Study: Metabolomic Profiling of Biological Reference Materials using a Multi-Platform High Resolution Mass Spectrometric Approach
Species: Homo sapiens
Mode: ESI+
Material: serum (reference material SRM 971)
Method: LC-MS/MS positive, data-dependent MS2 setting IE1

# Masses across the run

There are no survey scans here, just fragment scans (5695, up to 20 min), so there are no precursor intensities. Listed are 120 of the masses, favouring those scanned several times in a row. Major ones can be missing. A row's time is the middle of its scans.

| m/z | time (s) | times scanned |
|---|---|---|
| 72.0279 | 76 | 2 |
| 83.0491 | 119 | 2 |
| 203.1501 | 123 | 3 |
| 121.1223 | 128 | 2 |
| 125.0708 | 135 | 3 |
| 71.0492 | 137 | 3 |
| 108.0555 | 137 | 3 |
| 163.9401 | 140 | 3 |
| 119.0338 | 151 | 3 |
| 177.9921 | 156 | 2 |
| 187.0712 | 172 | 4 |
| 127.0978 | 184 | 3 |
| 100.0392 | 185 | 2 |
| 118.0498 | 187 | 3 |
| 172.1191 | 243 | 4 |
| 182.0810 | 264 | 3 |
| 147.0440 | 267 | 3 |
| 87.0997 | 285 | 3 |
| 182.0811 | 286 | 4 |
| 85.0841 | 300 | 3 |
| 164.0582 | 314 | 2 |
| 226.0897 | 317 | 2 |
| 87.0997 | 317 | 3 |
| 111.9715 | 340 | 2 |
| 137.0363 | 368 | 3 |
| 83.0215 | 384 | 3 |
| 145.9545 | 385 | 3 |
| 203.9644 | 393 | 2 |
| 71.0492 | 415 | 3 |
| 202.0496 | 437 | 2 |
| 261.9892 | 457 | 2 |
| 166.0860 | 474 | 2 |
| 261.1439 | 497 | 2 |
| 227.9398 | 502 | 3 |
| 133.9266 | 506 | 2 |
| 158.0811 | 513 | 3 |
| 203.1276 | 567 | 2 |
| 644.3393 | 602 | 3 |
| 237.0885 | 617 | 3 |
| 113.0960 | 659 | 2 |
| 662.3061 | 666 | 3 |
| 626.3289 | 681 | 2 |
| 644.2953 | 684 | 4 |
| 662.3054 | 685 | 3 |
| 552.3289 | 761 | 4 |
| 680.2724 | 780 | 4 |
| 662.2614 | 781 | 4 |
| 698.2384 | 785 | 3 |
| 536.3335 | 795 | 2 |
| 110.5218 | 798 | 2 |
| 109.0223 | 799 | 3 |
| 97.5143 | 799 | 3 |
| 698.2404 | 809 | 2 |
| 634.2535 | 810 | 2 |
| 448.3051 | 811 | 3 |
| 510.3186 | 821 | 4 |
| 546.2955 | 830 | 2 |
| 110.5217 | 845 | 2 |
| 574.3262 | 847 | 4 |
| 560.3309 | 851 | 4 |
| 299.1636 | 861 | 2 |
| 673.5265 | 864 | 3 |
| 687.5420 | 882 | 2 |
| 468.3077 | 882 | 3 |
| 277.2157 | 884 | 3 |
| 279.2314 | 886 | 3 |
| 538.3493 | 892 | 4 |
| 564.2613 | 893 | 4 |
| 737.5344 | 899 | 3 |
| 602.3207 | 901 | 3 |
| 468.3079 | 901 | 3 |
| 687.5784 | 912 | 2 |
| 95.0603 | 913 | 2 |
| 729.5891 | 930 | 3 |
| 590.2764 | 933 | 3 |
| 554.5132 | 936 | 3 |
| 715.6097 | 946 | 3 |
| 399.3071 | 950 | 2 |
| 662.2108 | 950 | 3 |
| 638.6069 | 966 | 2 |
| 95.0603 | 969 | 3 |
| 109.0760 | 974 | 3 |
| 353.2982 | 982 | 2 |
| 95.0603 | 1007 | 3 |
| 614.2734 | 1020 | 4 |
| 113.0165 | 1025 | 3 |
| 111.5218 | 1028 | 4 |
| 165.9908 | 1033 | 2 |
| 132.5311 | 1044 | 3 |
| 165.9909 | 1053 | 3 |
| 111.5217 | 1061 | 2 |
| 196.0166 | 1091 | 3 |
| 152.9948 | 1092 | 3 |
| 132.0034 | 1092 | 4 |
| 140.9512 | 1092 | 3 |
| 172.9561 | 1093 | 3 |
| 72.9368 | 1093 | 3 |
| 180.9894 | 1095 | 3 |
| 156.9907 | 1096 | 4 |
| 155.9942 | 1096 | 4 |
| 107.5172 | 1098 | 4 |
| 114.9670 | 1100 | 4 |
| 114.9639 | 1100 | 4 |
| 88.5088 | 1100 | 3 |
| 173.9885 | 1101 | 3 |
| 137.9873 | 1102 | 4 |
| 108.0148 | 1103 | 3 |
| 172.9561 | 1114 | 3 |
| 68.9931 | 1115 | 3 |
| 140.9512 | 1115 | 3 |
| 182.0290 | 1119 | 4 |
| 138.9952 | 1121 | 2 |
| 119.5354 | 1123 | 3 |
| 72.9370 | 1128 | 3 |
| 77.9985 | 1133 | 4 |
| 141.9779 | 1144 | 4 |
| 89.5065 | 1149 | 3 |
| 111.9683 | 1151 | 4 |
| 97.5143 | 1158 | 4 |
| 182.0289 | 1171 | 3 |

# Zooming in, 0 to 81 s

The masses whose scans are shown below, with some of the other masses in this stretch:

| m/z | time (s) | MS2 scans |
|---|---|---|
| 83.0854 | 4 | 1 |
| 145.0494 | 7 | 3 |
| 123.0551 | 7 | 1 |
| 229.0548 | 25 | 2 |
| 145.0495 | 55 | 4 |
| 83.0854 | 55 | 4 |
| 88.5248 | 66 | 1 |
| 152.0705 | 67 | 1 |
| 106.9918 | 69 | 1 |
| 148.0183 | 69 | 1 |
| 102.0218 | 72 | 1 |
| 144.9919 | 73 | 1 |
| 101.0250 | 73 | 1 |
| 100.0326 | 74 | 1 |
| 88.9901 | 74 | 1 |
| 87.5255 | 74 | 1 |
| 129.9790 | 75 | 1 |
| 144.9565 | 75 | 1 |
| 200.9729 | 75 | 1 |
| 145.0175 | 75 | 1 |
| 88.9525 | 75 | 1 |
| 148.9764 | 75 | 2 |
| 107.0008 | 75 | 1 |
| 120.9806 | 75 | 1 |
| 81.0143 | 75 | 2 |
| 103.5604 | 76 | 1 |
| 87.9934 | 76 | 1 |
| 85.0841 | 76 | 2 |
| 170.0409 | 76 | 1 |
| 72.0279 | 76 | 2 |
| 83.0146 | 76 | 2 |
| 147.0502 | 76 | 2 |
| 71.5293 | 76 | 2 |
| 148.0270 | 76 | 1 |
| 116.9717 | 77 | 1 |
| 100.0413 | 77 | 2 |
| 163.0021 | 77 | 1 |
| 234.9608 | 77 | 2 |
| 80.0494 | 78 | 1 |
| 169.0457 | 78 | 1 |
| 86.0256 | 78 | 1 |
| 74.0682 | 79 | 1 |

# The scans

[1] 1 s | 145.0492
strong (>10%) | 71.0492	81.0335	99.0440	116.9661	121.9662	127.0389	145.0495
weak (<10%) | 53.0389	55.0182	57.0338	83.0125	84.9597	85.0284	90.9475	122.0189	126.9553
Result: The ion is C6H9O4+. Confidence 1.00.
Fragment ions:
- 57.0338 C3H5O+ (C3H4O3 lost)
- 71.0492 C4H7O+ (C2H2O3 lost)
- 81.0335 C5H5O+ (CH2O2 + H2O lost)
- 85.0284 C4H5O2+ (C2H4O2 lost)
- 99.0440 C5H7O2+ (CH2O2 lost)
- 127.0389 C6H7O3+ (H2O lost)
- 145.0495 C6H9O4+ (precursor)

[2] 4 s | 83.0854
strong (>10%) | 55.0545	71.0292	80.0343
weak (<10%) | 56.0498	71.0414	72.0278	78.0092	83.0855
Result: The ion is C6H11+. Confidence 1.00.
Possible structures for C6H12O [M+H-H2O]+ (probability):
- 3-Hexen-1-ol, CCC=CCCO (23%)
- 1-hexen-3-ol, C=CC(O)CCC (8%)
- Cyclohexanol, OC1CCCCC1 (6%)
- none of these (63%)
Fragment ions:
- 55.0545 C4H7+ (C2H4 lost)
- 83.0855 C6H11+ (precursor)

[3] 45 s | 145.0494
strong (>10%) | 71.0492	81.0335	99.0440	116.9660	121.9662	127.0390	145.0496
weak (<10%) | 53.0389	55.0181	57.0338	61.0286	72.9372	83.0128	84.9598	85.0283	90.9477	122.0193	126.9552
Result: The ion is C6H9O4+. Confidence 1.00.
Fragment ions:
- 53.0389 C4H5+ (C2H4O4 lost)
- 57.0338 C3H5O+ (C3H4O3 lost)
- 71.0492 C4H7O+ (C2H2O3 lost)
- 81.0335 C5H5O+ (CH2O2 + H2O lost)
- 85.0283 C4H5O2+ (C2H4O2 lost)
- 99.0440 C5H7O2+ (CH2O2 lost)
- 127.0390 C6H7O3+ (H2O lost)
- 145.0496 C6H9O4+ (precursor)

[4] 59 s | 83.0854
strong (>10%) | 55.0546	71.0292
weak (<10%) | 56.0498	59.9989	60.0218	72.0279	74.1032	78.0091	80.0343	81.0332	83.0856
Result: The ion is C6H11+. Confidence 1.00.
Possible structures for C6H12O [M+H-H2O]+ (probability):
- 3-Hexen-1-ol, CCC=CCCO (23%)
- 1-hexen-3-ol, C=CC(O)CCC (8%)
- Cyclohexanol, OC1CCCCC1 (6%)
- none of these (63%)
Fragment ions:
- 55.0546 C4H7+ (C2H4 lost)
- 83.0856 C6H11+ (precursor)

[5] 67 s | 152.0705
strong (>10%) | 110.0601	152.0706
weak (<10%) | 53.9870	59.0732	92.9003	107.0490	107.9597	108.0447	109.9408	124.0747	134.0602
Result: The ion is C8H10NO2+. Confidence 1.00.
Fragment ions:
- 107.0490 C7H7O+ (CH3NO lost)
- 108.0447 C6H6NO+ (C2H4O lost)
- 110.0601 C6H8NO+ (C2H2O lost)
- 134.0602 C8H8NO+ (H2O lost)
- 152.0706 C8H10NO2+ (precursor)

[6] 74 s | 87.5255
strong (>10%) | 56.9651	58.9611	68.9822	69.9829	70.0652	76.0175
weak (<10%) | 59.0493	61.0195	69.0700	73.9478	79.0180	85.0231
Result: No annotation.

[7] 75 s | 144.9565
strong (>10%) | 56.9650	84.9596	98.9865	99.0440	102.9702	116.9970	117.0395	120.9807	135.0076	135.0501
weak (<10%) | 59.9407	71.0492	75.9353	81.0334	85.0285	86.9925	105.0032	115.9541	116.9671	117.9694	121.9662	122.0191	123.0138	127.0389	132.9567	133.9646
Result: Not annotated.

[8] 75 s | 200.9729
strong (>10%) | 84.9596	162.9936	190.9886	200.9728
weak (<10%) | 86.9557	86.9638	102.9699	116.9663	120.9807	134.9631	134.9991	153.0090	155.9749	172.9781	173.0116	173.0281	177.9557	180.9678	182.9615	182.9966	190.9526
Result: Likely calcium adduct ion: CaC8H3NO3+. Confidence 0.93.

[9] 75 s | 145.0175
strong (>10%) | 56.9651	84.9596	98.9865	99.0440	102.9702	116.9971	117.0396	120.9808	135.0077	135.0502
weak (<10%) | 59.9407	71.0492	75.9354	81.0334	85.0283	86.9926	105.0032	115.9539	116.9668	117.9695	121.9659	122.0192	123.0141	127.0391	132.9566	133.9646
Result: Mass differences fit C3H6 to 102.9702. Fragments with one fitting formula: 99.0440 C5H7O2+, 71.0492 C4H7O+.

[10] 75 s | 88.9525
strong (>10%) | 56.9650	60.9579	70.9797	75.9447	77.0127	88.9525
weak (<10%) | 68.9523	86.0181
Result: Likely inorganic or metal-containing ion. Confidence 0.80.

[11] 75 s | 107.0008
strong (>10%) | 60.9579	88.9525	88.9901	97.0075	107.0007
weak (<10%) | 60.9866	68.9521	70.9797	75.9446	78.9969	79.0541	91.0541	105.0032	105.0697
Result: Mass differences fit H2O to 88.9901, 2 H2O to 70.9797, C2H6O to 60.9579.

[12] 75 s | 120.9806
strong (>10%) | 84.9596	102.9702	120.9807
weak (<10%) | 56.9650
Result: Likely inorganic or metal-containing ion. Confidence 0.80.

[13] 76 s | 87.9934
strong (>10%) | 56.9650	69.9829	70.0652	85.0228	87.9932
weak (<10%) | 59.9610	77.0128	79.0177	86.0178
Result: Likely inorganic or metal-containing ion. A better scan would help confirm this. Confidence 0.78.

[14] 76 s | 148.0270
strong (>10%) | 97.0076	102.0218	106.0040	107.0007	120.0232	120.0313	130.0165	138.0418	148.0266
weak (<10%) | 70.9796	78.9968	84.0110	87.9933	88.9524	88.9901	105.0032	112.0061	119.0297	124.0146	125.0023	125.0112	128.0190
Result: Mass differences fit H2O to 130.0165, CO to 120.0313, CH2O2 to 102.0218.

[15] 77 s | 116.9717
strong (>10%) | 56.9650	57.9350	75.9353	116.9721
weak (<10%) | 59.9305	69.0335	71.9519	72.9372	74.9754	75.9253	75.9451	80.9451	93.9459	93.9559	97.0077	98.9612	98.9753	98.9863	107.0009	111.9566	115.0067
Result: Likely inorganic or metal-containing ion. Confidence 0.80.

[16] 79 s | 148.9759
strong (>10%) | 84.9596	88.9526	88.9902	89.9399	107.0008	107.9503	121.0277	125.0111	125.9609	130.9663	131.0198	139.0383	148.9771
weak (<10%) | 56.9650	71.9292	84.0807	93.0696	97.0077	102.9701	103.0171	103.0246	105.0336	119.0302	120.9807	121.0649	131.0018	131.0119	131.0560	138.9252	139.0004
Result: Mass differences fit H2O to 130.9663, CH2O2 + H2O to 84.9596.

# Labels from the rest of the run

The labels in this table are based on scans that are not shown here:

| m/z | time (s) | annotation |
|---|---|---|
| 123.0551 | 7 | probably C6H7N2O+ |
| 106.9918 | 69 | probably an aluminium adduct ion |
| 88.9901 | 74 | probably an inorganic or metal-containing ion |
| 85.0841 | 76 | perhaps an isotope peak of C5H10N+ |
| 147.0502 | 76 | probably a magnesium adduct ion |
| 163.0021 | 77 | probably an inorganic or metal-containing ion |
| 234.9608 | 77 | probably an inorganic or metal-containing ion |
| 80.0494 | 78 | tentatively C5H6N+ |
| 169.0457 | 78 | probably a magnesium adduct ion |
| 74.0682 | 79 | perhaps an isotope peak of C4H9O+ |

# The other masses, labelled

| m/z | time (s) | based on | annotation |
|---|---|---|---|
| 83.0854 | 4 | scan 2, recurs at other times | C6H11+ (perhaps background, or a peak's tail) |
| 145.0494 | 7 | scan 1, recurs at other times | C6H9O4+ (perhaps background, or a peak's tail) |
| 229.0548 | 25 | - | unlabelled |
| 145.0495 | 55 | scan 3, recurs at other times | C6H9O4+ (perhaps background, or a peak's tail) |
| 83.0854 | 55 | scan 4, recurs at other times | C6H11+ (perhaps background, or a peak's tail) |
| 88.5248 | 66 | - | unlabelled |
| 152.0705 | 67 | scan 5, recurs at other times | C8H10NO2+ (perhaps background, or a peak's tail) |
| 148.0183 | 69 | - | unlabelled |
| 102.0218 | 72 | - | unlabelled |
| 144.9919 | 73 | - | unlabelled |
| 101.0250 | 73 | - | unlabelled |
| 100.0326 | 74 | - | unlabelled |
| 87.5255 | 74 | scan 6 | unlabelled |
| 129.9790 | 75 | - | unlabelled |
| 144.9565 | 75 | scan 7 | unlabelled |
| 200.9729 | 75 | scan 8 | probably a calcium adduct ion |
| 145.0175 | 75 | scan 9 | unlabelled |
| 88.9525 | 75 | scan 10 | probably an inorganic or metal-containing ion |
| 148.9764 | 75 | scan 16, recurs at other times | unlabelled (perhaps background, or a peak's tail) |
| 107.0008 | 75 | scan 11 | unlabelled |
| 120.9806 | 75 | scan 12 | probably an inorganic or metal-containing ion |
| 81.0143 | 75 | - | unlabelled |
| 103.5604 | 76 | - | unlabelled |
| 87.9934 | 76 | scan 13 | probably an inorganic or metal-containing ion |
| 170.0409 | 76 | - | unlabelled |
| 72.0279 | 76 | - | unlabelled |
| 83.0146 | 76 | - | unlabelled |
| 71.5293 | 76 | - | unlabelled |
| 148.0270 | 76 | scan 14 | unlabelled |
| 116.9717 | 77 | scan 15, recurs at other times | probably an inorganic or metal-containing ion (perhaps background, or a peak's tail) |
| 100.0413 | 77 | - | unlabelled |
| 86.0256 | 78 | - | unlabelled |